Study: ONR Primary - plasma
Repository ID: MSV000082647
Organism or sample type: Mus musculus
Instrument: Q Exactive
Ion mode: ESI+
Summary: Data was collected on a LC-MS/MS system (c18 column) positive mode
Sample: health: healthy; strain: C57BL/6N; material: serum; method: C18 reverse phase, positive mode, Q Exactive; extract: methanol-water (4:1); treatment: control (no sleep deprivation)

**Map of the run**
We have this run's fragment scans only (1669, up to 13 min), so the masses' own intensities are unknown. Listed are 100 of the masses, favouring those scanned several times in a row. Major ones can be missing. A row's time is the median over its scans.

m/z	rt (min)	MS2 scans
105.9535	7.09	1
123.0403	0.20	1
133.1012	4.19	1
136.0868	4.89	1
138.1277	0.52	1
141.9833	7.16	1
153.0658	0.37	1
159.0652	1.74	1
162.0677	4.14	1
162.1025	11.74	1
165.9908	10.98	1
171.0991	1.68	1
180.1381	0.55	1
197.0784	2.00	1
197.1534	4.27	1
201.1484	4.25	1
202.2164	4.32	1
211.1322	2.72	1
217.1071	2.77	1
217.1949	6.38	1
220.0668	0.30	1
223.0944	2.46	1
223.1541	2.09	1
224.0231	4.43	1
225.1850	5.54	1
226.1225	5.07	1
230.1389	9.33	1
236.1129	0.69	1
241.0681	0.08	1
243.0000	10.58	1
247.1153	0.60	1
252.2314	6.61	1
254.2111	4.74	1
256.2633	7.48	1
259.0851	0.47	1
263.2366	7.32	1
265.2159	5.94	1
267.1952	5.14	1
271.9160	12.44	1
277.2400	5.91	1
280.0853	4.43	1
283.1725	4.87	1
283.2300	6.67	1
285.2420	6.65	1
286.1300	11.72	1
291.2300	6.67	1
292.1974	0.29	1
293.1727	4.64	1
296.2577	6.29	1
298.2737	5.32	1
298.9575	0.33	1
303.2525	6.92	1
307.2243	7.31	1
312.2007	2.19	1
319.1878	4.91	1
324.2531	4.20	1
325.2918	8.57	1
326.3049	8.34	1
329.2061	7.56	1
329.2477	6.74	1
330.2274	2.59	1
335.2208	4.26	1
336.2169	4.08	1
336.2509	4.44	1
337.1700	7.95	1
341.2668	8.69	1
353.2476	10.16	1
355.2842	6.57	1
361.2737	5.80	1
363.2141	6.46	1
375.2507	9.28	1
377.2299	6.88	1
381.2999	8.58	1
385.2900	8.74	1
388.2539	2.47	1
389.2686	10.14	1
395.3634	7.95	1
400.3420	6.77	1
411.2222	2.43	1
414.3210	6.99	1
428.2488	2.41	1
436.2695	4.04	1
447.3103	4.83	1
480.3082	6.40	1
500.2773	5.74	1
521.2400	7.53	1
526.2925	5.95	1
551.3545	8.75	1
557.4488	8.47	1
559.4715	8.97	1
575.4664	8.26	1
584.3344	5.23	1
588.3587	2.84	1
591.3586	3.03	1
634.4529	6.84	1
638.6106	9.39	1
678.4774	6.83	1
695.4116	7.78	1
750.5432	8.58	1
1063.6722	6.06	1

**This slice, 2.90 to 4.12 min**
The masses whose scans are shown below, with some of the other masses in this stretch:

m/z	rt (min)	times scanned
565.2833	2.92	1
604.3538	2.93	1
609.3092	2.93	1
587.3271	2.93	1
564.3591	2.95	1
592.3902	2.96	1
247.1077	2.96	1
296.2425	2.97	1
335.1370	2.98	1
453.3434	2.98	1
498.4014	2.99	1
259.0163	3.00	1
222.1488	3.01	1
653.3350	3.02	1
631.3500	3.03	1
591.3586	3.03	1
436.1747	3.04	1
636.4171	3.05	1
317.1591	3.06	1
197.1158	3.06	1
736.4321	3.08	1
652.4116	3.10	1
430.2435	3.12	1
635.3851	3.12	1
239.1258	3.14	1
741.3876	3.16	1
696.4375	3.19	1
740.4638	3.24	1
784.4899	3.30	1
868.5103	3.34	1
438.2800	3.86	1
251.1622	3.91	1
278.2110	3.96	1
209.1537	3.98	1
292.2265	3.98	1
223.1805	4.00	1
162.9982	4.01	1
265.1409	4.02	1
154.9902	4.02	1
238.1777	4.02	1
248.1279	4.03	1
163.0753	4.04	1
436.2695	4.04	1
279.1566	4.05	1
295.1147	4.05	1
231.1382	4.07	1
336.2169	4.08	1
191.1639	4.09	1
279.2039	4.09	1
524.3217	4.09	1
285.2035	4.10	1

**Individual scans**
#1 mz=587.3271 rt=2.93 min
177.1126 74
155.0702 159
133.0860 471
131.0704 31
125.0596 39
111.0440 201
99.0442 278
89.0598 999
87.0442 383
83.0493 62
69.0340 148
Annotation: Composition C26H51O14+; not identified further. Estimated probability 0.97.
Assigned peaks:
  177.1126 C8H17O4+
  155.0702 C8H11O3+
  133.0860 C6H13O3+
  111.0440 C6H7O2+
  99.0442 C5H7O2+
  89.0598 C4H9O2+
  87.0442 C4H7O2+
  83.0493 C5H7O+
  69.0340 C4H5O+

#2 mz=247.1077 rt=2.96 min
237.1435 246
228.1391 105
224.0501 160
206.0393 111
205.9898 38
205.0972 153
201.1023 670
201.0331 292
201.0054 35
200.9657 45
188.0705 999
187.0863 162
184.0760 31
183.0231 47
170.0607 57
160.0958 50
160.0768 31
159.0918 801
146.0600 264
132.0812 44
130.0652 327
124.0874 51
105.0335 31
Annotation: C13H14N2O3, [M+H]+: N-Acetyltryptophan or an isomer (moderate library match). CC(O)=NC(Cc1c[nH]c2ccccc12)C(=O)O. Compound class: Organic acids and derivatives > Carboxylic acids and derivatives.
Assigned peaks:
  205.0972 C11H13N2O2+ (C2H2O lost)
  201.1023 C12H13N2O+ (CH2O2 lost)
  188.0705 C11H10NO2+ (C2H5NO lost)
  187.0863 C11H11N2O+ (C2H4O2 lost)
  184.0760 C12H10NO+ (CH5NO2 lost)
  170.0607 C11H8NO+ (C2H7NO2 lost)
  159.0918 C10H11N2+ (C3H4O3 lost)
  146.0600 C9H8NO+ (C4H7NO2 lost)
  132.0812 C9H10N+ (C4H5NO3 lost)
  130.0652 C9H8N+ (C4H7NO3 lost)

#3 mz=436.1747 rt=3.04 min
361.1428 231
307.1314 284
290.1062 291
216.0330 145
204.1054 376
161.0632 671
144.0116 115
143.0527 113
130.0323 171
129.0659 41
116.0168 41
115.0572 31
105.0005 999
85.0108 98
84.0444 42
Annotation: Ion C17H30N3O8S+, likely [M+H]+ of C17H29N3O8S; structure open. Estimated probability 0.98. Class: Carboxylic acids and derivatives.
Ranked candidates for C17H29N3O8S [M+H]+:
  CCCCOC(=O)CCSCC(NC(=O)CCC(N)C(=O)O)C(=O)NCC(=O)O (in silico): 0.22
  not listed: 0.78
Assigned peaks:
  361.1428 C15H25N2O6S+ (C2H5NO2 lost)
  307.1314 C12H23N2O5S+ (C5H7NO3 lost)
  290.1062 C12H20NO5S+ (C5H10N2O3 lost)
  216.0330 C8H10NO4S+
  204.1054 C9H18NO2S+
  161.0632 C7H13O2S+
  144.0116 C5H6NO2S+
  143.0527 C7H11OS+
  130.0323 C5H8NOS+
  129.0659 C5H9N2O2+
  116.0168 C4H6NOS+
  105.0005 C3H5O2S+
  85.0108 C4H5S+
  84.0444 C4H6NO+

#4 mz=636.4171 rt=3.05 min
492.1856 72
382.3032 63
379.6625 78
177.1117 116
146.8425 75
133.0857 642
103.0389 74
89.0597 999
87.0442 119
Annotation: Ion C28H62NO14+, likely [M+NH4]+ of C28H58O14; structure open. Estimated probability 0.92. Class: Organooxygen compounds.
Ranked candidates for C28H58O14 [M+NH4]+:
  CCOCCOCCOCCOCCOCCOCCOCCOCCOCCOCCOCCOCCOCCO: 0.19
  OCCOCCOCCOCCOCCOCCOCCCCOCCOCCOCCOCCOCCOCCO (in silico): 0.13
  not listed: 0.68
Assigned peaks:
  177.1117 C8H17O4+
  133.0857 C6H13O3+
  103.0389 C4H7O3+
  89.0597 C4H9O2+
  87.0442 C4H7O2+

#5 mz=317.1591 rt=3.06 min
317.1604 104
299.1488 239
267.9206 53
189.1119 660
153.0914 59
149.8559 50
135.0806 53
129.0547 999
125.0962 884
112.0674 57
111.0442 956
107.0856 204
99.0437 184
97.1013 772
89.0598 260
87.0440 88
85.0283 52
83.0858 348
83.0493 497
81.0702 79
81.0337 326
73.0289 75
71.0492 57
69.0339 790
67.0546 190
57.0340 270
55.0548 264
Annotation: Ion formula probably C15H25O7+. Estimated probability 0.86.
Assigned peaks:
  317.1604 C15H25O7+ (precursor)
  299.1488 C15H23O6+ (H2O lost)
  189.1119 C9H17O4+ (C6H8O3 lost)
  153.0914 C9H13O2+ (C6H12O5 lost)
  135.0806 C9H11O+ (C6H14O6 lost)
  129.0547 C6H9O3+ (C9H16O4 lost)
  125.0962 C8H13O+ (C7H12O6 lost)
  111.0442 C6H7O2+
  107.0856 C8H11+
  99.0437 C5H7O2+
  97.1013 C7H13+
  89.0598 C4H9O2+
  87.0440 C4H7O2+
  85.0283 C4H5O2+
  83.0858 C6H11+
  83.0493 C5H7O+
  81.0702 C6H9+
  81.0337 C5H5O+
  73.0289 C3H5O2+
  71.0492 C4H7O+
  69.0339 C4H5O+
  67.0546 C5H7+
  57.0340 C3H5O+
  55.0548 C4H7+

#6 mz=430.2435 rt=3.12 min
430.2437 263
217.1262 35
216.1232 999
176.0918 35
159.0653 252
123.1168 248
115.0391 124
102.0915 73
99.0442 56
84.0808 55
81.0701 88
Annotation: Composition C21H36NO8+; not identified further. Estimated probability 0.99. Class: Carboxylic acids and derivatives.
Assigned peaks:
  430.2437 C21H36NO8+ (precursor)
  216.1232 C10H18NO4+
  159.0653 C7H11O4+
  123.1168 C9H15+
  115.0391 C5H7O3+
  102.0915 C5H12NO+
  99.0442 C5H7O2+
  84.0808 C5H10N+
  81.0701 C6H9+

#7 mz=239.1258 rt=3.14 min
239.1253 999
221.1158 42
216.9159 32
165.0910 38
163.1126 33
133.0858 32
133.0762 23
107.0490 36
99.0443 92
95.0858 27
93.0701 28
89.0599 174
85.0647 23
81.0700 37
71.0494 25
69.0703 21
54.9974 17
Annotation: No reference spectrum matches. Formula: undetermined. Precursor loses H2O to 221.1158. Low-mass fragments fit 133.0858 C6H13O3+, 133.0762 C8H9N2+, 107.0490 C7H7O+, 99.0443 C5H7O2+, 95.0858 C7H11+, 89.0599 C4H9O2+, 85.0647 C5H9O+, 81.0700 C6H9+, 71.0494 C4H7O+, 69.0703 C5H9+.

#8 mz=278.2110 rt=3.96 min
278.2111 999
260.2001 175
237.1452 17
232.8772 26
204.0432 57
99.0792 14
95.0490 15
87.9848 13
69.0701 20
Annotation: Composition C17H28NO2+; not identified further. Estimated probability 0.94.
Ranked candidates for C17H27NO2 [M+H]+:
  CC1CC(O)C23CC4CN(C)CCC4C2C(=O)CC3C1: 0.09
  7-pentyl-1-azatricyclo[6.4.1.04,13]tridecane-6,12-dione, CCCCCC1C(=O)CC2CCN3C(=O)CCCC1C23: 0.05
  CC1CC2CC(=O)C3CCCN4CCCCC23C4(O)C1: 0.03
  not listed: 0.83
Assigned peaks:
  278.2111 C17H28NO2+ (precursor)
  260.2001 C17H26NO+ (H2O lost)
  95.0490 C6H7O+ (C11H21NO lost)
  69.0701 C5H9+

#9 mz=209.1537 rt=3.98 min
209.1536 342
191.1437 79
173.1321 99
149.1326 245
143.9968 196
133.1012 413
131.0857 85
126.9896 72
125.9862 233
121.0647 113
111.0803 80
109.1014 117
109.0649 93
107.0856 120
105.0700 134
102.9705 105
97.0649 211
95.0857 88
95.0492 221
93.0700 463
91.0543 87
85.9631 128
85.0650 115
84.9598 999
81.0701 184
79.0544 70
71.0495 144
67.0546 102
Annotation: Ion C13H21O2+, likely [M+H]+ of C13H20O2; structure open. A better scan would help confirm this. Estimated probability 0.73.
Ranked candidates for C13H20O2 [M+H]+:
  CC(=O)C=CC12OC1(C)CCCC2(C)C: 0.09
  hydroxy-beta-ionone, CC(=O)C=CC1=C(C)CC(O)CC1(C)C: 0.05
  6-methyl-7-(3-propan-2-ylideneoxiran-2-yl)hept-5-en-2-one, CC(=O)CCC=C(C)CC1OC1=C(C)C: 0.04
  not listed: 0.82
Assigned peaks:
  209.1536 C13H21O2+ (precursor)
  191.1437 C13H19O+ (H2O lost)
  173.1321 C13H17+ (2 H2O lost)
  149.1326 C11H17+ (C2H4O2 lost)
  133.1012 C10H13+ (C3H8O2 lost)
  131.0857 C10H11+
  121.0647 C8H9O+ (C5H12O lost)
  111.0803 C7H11O+ (C6H10O lost)
  109.1014 C8H13+ (C5H8O2 lost)
  109.0649 C7H9O+ (C6H12O lost)
  107.0856 C8H11+ (C5H10O2 lost)
  105.0700 C8H9+ (C5H12O2 lost)
  97.0649 C6H9O+ (C7H12O lost)
  95.0857 C7H11+ (C6H10O2 lost)
  95.0492 C6H7O+ (C7H14O lost)
  93.0700 C7H9+ (C6H12O2 lost)
  91.0543 C7H7+ (C6H14O2 lost)
  85.0650 C5H9O+ (C8H12O lost)
  81.0701 C6H9+ (C7H12O2 lost)
  79.0544 C6H7+ (C7H14O2 lost)
  71.0495 C4H7O+ (C9H14O lost)
  67.0546 C5H7+ (C8H14O2 lost)

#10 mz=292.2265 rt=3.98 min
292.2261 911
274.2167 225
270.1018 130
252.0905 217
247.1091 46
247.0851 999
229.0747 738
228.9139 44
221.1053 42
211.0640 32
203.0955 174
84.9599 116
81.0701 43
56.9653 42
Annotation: Ion formula probably C18H30NO2+. A better scan would help confirm this. Some main peaks are unassigned, so the spectrum may be mixed.

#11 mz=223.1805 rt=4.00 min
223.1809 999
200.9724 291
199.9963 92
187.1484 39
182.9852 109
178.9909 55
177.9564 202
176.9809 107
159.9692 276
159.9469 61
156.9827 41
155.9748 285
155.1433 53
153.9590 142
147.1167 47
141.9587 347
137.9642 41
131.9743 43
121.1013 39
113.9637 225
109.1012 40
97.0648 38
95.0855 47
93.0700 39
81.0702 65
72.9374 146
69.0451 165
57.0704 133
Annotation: Ion formula probably C13H23N2O+. Some main peaks are unassigned, so the spectrum may be mixed.

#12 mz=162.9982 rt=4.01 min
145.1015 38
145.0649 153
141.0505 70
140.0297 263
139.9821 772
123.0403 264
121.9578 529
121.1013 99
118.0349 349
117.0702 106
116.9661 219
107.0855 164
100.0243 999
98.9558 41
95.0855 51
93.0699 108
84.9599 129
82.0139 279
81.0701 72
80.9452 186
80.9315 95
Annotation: Reads as inorganic or metal-containing ion. A better scan would help confirm this. Estimated probability 0.78.

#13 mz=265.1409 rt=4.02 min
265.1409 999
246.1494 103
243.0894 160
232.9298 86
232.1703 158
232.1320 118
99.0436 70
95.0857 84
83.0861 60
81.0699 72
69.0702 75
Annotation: Ion formula probably C13H22NaO4+. Another ion of the same compound would help confirm this.

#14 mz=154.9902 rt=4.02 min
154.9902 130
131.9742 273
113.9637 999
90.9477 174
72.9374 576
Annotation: Reads as inorganic or metal-containing ion. Estimated probability 0.80.

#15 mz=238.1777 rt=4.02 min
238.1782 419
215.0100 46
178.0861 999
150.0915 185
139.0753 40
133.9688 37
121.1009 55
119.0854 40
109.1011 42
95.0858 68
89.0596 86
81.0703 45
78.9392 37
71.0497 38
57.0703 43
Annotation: Composition C12H25NNaO2+; not identified further. Another ion of the same compound would help confirm this. Some main peaks are unassigned, so the spectrum may be mixed.

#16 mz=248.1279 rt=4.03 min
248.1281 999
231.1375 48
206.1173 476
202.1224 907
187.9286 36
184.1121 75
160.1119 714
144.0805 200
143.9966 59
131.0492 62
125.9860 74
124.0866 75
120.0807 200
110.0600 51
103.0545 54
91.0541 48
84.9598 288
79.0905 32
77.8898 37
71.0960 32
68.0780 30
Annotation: Ion C14H18NO3+, likely [M+H]+ of C14H17NO3; structure open. Estimated probability 0.96. Class: Carboxylic acids and derivatives.
Ranked candidates for C14H17NO3 [M+H]+:
  2-(4-oxopent-2-en-2-ylamino)-3-phenylpropanoic acid, CC(=O)C=C(C)NC(Cc1ccccc1)C(=O)O: 0.44
  not listed: 0.56
Assigned peaks:
  248.1281 C14H18NO3+ (precursor)
  206.1173 C12H16NO2+ (C2H2O lost)
  202.1224 C13H16NO+ (CH2O2 lost)
  184.1121 C13H14N+ (CH2O2 + H2O lost)
  160.1119 C11H14N+ (C3H4O3 lost)
  144.0805 C10H10N+ (C4H8O3 lost)
  131.0492 C9H7O+ (C5H11NO2 lost)
  120.0807 C8H10N+ (C6H8O3 lost)
  110.0600 C6H8NO+ (C8H10O2 lost)
  103.0545 C8H7+ (C6H11NO3 lost)
  91.0541 C7H7+ (C7H11NO3 lost)

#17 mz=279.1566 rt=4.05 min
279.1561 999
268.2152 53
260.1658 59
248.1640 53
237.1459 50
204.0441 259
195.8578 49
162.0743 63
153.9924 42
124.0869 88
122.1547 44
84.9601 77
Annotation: Ion formula probably C14H24NaO4+. Another ion of the same compound would help confirm this.

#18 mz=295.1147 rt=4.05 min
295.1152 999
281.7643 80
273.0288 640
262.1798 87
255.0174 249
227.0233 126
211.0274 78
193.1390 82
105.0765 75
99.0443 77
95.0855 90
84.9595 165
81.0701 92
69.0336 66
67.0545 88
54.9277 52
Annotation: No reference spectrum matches. Formula: undetermined. Low-mass fragments fit 99.0443 C5H7O2+, 95.0855 C7H11+, 81.0701 C6H9+, 69.0336 C4H5O+, 67.0545 C5H7+.

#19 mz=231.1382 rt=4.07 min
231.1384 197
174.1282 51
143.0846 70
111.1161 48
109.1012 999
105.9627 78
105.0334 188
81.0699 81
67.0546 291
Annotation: Ion formula probably C15H19O2+. Estimated probability 0.87.
Ranked candidates for C15H18O2 [M+H]+:
  2-(cyclohexen-1-yl)ethyl benzoate, O=C(OCCC1=CCCCC1)c1ccccc1: 0.20
  (6-methylcyclohex-3-en-1-yl)methyl benzoate, CC1CC=CCC1COC(=O)c1ccccc1: 0.06
  2-bicyclo[2.2.1]heptanylmethyl benzoate, O=C(OCC1CC2CCC1C2)c1ccccc1: 0.04
  (3-methyl-2-bicyclo[2.2.1]heptanyl) benzoate, CC1C2CCC(C2)C1OC(=O)c1ccccc1: 0.04
  not listed: 0.66
Assigned peaks:
  231.1384 C15H19O2+ (precursor)
  143.0846 C11H11+ (C4H8O2 lost)
  111.1161 C8H15+ (C7H4O2 lost)
  109.1012 C8H13+ (C7H6O2 lost)
  105.0334 C7H5O+ (C8H14O lost)
  81.0699 C6H9+ (C9H10O2 lost)
  67.0546 C5H7+ (C10H12O2 lost)

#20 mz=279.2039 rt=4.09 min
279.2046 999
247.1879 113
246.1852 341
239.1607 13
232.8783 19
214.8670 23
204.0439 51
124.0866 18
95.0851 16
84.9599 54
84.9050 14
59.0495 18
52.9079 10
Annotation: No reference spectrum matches. Formula: undetermined. Low-mass fragments fit 59.0495 C3H7O+.

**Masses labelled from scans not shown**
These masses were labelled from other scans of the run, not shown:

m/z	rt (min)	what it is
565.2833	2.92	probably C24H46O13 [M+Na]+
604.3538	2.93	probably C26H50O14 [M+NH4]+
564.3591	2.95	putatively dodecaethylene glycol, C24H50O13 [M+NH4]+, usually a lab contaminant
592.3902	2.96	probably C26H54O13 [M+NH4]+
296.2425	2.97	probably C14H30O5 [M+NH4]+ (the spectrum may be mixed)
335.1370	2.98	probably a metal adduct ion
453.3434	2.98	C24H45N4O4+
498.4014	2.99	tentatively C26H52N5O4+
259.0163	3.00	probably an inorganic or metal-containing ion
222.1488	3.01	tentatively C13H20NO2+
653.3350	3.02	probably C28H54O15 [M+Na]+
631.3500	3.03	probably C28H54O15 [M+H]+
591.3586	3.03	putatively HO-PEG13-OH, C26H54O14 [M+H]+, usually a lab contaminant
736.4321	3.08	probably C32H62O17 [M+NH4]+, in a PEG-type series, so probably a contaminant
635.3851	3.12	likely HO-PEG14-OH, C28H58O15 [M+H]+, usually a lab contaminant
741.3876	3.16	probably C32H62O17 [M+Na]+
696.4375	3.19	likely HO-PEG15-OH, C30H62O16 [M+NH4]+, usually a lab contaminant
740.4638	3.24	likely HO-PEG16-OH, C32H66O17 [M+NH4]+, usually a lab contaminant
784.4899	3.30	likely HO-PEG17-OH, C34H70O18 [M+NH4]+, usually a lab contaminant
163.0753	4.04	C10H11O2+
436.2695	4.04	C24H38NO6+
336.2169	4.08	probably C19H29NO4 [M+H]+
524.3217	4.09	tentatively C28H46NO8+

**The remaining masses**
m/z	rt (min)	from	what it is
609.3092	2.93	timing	probably [M+Na]+ of the molecule that gives 604.3538 (C26H50O14)
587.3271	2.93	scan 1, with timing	probably [M+H]+ of the molecule that gives 604.3538 (C26H50O14)
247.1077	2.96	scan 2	tentatively N-Acetyltryptophan or an isomer, C13H14N2O3 [M+H]+
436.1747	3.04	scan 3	probably C17H29N3O8S [M+H]+
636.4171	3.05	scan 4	probably C28H58O14 [M+NH4]+
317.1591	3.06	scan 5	tentatively C15H25O7+
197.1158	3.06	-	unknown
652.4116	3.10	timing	probably [M+NH4]+ of the molecule that gives 635.3851 (likely HO-PEG14-OH), usually a lab contaminant
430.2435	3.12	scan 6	C21H36NO8+
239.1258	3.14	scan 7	unknown
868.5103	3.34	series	likely a PEG-type polymer or detergent, in a series with steps of C2H4O
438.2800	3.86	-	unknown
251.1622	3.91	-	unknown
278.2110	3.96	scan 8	C17H28NO2+
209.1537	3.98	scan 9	probably C13H20O2 [M+H]+
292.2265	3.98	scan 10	tentatively C18H30NO2+ (the spectrum may be mixed)
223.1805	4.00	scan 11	tentatively C13H23N2O+ (the spectrum may be mixed)
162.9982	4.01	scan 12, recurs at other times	probably an inorganic or metal-containing ion (perhaps background, or a peak's tail)
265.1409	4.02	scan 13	tentatively C13H22NaO4+
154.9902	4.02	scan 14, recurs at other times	probably an inorganic or metal-containing ion (perhaps background, or a peak's tail)
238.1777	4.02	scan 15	probably C12H25NNaO2+ (the spectrum may be mixed)
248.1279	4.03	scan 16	probably C14H17NO3 [M+H]+
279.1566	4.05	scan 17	tentatively C14H24NaO4+
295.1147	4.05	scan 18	unknown
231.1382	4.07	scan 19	tentatively C15H19O2+
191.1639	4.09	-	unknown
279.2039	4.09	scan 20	unknown
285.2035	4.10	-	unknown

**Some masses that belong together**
- At 2.93 min, 3 masses probably come from one molecule, C26H50O14: 604.3538 [M+NH4]+, 587.3271 [M+H]+ and 609.3092 [M+Na]+.
- At 3.12 min, 2 masses probably come from one molecule, likely HO-PEG14-OH (C28H58O15), usually a lab contaminant: 635.3851 [M+H]+ and 652.4116 [M+NH4]+.